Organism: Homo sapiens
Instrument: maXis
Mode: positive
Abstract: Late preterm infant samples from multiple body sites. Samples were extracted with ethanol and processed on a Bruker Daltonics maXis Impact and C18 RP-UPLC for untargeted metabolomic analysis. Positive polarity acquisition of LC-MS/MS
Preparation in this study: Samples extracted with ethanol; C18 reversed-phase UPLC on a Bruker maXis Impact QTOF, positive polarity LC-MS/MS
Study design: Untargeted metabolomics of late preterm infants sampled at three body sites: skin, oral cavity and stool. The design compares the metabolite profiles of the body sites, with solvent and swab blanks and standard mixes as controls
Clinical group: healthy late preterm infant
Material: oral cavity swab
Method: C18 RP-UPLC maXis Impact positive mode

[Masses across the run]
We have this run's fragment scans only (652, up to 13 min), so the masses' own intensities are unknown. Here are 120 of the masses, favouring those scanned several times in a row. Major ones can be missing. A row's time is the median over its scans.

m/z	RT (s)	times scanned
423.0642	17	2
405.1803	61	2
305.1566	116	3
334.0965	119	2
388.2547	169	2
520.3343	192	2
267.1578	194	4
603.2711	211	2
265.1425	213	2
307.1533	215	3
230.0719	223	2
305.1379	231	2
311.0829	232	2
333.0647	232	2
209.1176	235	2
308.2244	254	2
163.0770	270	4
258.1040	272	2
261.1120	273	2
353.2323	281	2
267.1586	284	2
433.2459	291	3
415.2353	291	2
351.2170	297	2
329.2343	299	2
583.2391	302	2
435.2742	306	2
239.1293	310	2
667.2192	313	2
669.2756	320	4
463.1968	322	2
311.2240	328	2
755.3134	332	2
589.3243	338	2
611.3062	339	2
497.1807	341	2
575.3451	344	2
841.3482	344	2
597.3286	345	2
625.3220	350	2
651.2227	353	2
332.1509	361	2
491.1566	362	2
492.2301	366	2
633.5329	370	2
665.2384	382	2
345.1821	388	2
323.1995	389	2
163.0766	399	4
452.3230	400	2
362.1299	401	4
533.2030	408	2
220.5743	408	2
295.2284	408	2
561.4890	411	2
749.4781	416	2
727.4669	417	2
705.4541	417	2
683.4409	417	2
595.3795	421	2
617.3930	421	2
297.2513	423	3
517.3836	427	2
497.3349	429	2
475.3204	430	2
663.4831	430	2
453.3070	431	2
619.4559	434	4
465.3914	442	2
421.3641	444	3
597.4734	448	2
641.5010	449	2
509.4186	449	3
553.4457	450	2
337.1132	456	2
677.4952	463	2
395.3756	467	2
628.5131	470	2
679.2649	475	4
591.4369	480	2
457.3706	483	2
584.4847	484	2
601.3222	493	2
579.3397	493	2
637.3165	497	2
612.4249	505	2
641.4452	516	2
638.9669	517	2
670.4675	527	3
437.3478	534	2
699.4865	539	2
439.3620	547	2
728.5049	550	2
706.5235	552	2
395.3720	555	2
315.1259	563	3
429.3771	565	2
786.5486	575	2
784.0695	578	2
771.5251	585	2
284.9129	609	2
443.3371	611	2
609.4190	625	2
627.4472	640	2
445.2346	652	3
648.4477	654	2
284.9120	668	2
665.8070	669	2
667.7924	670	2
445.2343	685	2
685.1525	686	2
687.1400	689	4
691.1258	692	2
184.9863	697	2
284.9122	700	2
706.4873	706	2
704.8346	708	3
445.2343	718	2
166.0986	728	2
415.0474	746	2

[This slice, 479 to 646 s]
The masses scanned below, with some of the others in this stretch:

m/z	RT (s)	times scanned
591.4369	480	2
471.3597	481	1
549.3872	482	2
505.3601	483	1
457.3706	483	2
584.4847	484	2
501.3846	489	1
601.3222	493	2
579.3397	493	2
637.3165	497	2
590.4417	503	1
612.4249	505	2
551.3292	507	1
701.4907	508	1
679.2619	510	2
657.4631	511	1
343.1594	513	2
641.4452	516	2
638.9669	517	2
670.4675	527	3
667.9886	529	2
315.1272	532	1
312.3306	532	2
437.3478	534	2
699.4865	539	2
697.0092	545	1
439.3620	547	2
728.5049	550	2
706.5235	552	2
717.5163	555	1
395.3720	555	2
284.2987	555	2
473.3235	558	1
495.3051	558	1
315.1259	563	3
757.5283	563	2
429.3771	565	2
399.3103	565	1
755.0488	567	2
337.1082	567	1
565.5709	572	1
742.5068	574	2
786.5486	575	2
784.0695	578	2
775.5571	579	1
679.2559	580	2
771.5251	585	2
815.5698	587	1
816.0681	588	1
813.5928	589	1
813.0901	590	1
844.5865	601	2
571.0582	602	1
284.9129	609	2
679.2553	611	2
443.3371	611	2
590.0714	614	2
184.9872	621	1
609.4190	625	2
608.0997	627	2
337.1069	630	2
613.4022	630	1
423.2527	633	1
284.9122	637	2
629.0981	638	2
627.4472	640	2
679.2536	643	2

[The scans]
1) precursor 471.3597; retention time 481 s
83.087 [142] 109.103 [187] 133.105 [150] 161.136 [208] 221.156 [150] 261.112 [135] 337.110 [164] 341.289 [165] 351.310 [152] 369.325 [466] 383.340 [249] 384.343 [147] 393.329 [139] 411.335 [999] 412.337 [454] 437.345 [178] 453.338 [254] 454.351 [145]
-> Ion formula probably C29H47N2O3+. This scan alone may not settle the call.
Annotated peaks:
83.087 C6H11+
109.103 C8H13+
221.156 C14H21O2+
393.329 C27H41N2+
411.335 C27H43N2O+

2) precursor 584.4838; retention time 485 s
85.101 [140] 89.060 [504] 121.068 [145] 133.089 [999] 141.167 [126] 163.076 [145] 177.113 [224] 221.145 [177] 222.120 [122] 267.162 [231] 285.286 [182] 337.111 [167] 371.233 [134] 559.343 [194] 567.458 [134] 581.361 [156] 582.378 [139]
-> Mass differences fit NH3 to 567.458. Small ions: 89.060 C4H9O2+, 85.101 C6H13+.

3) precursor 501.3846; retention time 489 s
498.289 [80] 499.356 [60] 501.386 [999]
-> Ion formula probably C32H51O4+. The selected precursor is its M+2 isotope peak.

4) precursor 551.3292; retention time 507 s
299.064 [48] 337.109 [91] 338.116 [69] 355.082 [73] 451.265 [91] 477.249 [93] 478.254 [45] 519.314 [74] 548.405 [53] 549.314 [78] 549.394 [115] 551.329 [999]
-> Likely formula C33H43FN2O4 ([M+H]+, ion C33H44FN2O4+). This scan alone may not settle the call.
Annotated peaks:
338.116 C20H17FNO3+
477.249 C30H34FO4+
551.329 precursor
Structure candidates for C33H43FN2O4 [M+H]+, most likely first:
Cc1nc2c(cc(C3CCC(C)(C)CC3)n2C)c(-c2cc(F)c3c(c2C)CCCO3)c1C(OC(C)(C)C)C(=O)O 27%
something else 73%

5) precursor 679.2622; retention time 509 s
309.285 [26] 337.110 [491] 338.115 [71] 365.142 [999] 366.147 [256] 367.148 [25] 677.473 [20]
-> Tentative formulas, best first: C33H43O15+, score 0.37.

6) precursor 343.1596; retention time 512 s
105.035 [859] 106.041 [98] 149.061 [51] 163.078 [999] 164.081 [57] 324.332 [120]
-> Tentative formulas, best first: C18H23N4OS+, score 0.36.

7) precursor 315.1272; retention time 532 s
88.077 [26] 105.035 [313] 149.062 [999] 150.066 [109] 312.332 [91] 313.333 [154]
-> Ion formula probably C18H19O5+. Some main peaks are unassigned, so the spectrum may be mixed.

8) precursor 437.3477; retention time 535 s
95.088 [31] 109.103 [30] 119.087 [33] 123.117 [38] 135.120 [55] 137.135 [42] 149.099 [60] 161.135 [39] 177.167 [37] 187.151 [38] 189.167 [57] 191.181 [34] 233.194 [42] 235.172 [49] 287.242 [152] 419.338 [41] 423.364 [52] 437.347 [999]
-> Mass differences fit H2O to 419.338. Small ions: 109.103 C8H13+, 95.088 C7H11+.

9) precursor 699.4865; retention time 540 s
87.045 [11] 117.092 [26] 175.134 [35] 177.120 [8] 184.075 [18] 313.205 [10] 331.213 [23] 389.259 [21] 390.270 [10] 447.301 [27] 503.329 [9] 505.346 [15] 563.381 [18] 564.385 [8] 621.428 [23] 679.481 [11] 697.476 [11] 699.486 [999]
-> Mass differences fit HF to 679.481. Small ions: 87.045 C4H7O2+.

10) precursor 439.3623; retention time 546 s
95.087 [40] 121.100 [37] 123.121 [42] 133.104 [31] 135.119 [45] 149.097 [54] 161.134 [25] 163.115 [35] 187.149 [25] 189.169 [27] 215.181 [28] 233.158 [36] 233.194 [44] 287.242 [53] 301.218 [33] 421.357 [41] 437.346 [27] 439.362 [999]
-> Composition C30H47O2+; not identified further. This scan alone may not settle the call.

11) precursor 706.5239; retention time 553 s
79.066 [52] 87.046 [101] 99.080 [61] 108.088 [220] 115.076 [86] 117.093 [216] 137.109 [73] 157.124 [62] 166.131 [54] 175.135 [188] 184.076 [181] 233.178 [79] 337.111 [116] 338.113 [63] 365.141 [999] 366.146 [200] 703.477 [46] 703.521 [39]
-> Small ions: 137.109 C8H13N2+, 87.046 C4H7O2+.

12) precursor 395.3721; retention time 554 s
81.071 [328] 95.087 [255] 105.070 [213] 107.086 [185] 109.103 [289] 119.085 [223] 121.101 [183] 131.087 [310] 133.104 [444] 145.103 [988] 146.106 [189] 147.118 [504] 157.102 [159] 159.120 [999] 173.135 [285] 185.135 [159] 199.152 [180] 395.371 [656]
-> Ion formula probably C29H47+. This scan alone may not settle the call.

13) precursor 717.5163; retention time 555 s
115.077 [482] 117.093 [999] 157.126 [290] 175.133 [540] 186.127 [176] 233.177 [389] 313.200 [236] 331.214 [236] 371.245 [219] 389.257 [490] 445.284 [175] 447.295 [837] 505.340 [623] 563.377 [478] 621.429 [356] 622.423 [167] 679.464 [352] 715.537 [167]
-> Tentative formulas, best first: C39H73O11+, score 0.15.

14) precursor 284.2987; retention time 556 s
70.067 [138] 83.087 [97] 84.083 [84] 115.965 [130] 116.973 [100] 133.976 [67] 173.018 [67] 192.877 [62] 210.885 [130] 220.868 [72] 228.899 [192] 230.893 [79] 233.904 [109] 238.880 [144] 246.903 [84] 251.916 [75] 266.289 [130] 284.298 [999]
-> Likely inorganic or metal-containing ion.

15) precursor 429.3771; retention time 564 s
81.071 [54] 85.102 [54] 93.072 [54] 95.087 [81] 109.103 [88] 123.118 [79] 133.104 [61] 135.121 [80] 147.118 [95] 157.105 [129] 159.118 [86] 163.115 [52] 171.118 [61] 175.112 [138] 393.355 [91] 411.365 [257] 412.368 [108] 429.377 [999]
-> Composition C29H49O2+; not identified further. Likely class: Steroids and steroid derivatives. This scan alone may not settle the call.
Annotated peaks:
81.071 C6H9+
85.102 C6H13+
95.087 C7H11+
109.103 C8H13+
123.118 C9H15+
147.118 C11H15+
159.118 C12H15+
171.118 C13H15+
175.112 C12H15O+
393.355 C29H45+
411.365 C29H47O+
429.377 precursor
Structure candidates for C29H48O2 [M+H]+, most likely first:
CCC(CCC(C)C1CCC2C3C(=O)C=C4CC(O)CCC4(C)C3CCC12C)C(C)C 27%
CCC(CCC(C)C1CCC2C3C(C=O)=C4CC(O)CCC4(C)C3CCC12C)C(C)C 15%
Stigmastane-3,6-dione, CCC(CCC(C)C1CCC2C3CC(=O)C4CC(=O)CCC4(C)C3CCC12C)C(C)C 14%
CCC(CCC(C)C1CCC2C3C(=O)C(=O)C4CCCCC4(C)C3CCC12C)C(C)C 4%
something else 40%

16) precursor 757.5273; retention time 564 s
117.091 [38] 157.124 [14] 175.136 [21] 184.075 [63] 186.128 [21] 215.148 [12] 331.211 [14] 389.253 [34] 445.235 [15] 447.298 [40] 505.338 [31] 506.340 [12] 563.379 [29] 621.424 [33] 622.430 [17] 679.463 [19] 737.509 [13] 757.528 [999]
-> Ion formula probably C42H75N2NaO6P+. Another ion of the same compound would help confirm this.
Annotated peaks:
117.091 C6H13O2+
157.124 C9H17O2+
757.528 precursor

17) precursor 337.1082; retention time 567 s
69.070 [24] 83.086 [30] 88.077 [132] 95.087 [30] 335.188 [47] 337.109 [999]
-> Ion formula probably C18H18NaO5+. This scan alone may not settle the call.

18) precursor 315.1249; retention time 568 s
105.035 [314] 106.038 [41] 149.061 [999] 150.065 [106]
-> Likely Diethylene glycol dibenzoate, O=C(OCCOCCOC(=O)c1ccccc1)c1ccccc1 or a close isomer (C18H18O5, [M+H]+).
Annotated peaks:
105.035 C7H5O+
149.061 C9H9O2+
Structure candidates for C18H18O5 [M+H]+, most likely first:
Diethylene glycol dibenzoate, O=C(OCCOCCOC(=O)c1ccccc1)c1ccccc1 45%
something else 55%

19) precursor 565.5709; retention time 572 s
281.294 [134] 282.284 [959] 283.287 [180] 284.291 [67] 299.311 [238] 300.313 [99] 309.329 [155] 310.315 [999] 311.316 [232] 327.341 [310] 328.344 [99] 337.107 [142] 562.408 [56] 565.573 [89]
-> Composition C36H73N2O2+; not identified further. This scan alone may not settle the call. Some main peaks are unassigned, so the spectrum may be mixed.

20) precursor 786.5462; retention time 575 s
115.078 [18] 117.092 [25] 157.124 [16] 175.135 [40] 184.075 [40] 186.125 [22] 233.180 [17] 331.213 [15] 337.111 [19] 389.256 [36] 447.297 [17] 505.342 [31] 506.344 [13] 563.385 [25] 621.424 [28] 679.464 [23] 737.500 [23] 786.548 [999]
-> Ion formula probably C44H78NNaO7P+. Another ion of the same compound would help confirm this.
Annotated peaks:
117.092 C6H13O2+
157.124 C9H17O2+
175.135 C9H19O3+
186.125 C11H17NNa+
786.548 precursor

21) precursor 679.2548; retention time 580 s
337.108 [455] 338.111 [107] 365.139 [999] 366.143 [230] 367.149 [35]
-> Tentative formulas, best first: C40H39O10+, score 0.19; C33H43O15+, score 0.14.

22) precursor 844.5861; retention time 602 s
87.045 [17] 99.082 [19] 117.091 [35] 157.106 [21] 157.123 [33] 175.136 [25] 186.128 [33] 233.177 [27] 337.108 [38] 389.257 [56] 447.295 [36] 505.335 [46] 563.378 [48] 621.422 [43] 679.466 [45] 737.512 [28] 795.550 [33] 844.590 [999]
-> Small ions: 99.082 C6H11O+, 87.045 C4H7O2+.

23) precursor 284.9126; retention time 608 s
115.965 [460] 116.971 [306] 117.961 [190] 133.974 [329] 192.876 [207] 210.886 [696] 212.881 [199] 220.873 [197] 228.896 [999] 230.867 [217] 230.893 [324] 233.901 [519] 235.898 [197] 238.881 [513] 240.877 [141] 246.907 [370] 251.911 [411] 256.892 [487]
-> Likely inorganic or metal-containing ion.

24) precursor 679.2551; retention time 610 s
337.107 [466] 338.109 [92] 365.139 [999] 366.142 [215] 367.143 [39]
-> Tentative formulas, best first: C40H39O10+, score 0.15.

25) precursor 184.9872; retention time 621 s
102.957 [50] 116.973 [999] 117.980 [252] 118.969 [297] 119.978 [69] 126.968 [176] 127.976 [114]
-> Likely inorganic or metal-containing ion.

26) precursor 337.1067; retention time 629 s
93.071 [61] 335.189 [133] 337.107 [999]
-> Composition C18H18NaO5+; not identified further. Another ion of the same compound would help confirm this.

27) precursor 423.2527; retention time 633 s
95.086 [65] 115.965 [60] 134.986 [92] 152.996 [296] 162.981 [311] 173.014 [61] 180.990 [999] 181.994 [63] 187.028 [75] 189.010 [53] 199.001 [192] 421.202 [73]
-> Tentatively dibutyl 2-dibutoxyphosphorylbutanedioate, CCCCOC(=O)CC(C(=O)OCCCC)P(=O)(OCCCC)OCCCC (C20H39O7P, [M+H]+). This scan alone may not settle the call.
Annotated peaks:
95.086 C7H11+
134.986 C3H4O4P+
152.996 C3H6O5P+
162.981 C4H4O5P+
180.990 C4H6O6P+
Structure candidates for C20H39O7P [M+H]+, most likely first:
dibutyl 2-dibutoxyphosphorylbutanedioate, CCCCOC(=O)CC(C(=O)OCCCC)P(=O)(OCCCC)OCCCC 56%
something else 44%

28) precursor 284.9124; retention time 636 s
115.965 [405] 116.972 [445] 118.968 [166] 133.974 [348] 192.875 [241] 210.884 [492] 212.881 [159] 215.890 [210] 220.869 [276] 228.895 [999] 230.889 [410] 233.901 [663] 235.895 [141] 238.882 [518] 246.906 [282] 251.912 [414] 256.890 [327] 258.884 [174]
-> Likely inorganic or metal-containing ion.

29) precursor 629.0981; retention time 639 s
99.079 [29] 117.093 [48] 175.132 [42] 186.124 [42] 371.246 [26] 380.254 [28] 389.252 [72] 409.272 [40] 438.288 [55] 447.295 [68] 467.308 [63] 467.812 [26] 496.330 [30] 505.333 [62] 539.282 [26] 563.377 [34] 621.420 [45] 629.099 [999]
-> Small ions: 117.093 C6H13O2+.

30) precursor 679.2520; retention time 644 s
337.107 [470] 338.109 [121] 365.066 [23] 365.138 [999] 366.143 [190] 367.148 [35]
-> Tentative formulas, best first: C40H39O10+, score 0.14.

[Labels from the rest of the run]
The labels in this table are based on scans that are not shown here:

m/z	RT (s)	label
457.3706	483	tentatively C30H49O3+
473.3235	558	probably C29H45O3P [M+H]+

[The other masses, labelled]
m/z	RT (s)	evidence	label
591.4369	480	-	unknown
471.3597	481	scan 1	tentatively C29H47N2O3+
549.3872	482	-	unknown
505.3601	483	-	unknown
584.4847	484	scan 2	unknown
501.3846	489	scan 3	perhaps an isotope peak of C32H51O4+
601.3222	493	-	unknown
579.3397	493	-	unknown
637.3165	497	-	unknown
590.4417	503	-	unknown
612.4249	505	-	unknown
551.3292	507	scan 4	probably C33H43FN2O4 [M+H]+
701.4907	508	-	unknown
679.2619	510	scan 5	unknown
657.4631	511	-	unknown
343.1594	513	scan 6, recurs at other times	unknown (perhaps background, or a peak's tail)
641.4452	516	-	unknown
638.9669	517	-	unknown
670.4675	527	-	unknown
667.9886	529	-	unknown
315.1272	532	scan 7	tentatively C18H19O5+ (the spectrum may be mixed)
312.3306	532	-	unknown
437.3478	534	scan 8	unknown
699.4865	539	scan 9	unknown
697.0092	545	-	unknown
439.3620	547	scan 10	probably C30H47O2+
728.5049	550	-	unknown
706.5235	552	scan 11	unknown
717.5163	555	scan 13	unknown
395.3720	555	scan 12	tentatively C29H47+
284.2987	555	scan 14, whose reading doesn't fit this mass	unknown
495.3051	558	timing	probably [M+Na]+ of the molecule that gives 473.3235 (C29H45O3P)
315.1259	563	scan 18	likely Diethylene glycol dibenzoate or an isomer, C18H18O5 [M+H]+, usually a lab contaminant
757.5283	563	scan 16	tentatively C42H75N2NaO6P+
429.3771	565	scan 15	probably C29H49O2+
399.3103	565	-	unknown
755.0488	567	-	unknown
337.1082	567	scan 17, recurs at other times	tentatively C18H18NaO5+ (perhaps background, or a peak's tail)
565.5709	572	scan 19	probably C36H73N2O2+ (the spectrum may be mixed)
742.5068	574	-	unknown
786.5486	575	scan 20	tentatively C44H78NNaO7P+
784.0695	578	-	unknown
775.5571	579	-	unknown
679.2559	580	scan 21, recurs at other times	unknown (perhaps background, or a peak's tail)
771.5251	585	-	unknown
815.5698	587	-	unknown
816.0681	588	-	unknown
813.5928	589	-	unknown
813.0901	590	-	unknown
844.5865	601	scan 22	unknown
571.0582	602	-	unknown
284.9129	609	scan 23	probably an inorganic or metal-containing ion
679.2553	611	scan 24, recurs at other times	unknown (perhaps background, or a peak's tail)
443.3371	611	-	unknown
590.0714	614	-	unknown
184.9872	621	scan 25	probably an inorganic or metal-containing ion
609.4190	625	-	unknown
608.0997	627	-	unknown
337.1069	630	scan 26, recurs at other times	probably C18H18NaO5+ (perhaps background, or a peak's tail)
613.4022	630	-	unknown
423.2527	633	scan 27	tentatively dibutyl 2-dibutoxyphosphorylbutanedioate, C20H39O7P [M+H]+, usually a lab contaminant
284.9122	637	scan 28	probably an inorganic or metal-containing ion
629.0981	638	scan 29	unknown
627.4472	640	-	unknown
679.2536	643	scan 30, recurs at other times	unknown (perhaps background, or a peak's tail)

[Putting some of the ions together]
- At 558 s, 2 masses probably come from one molecule, C29H45O3P: 473.3235 [M+H]+ and 495.3051 [M+Na]+.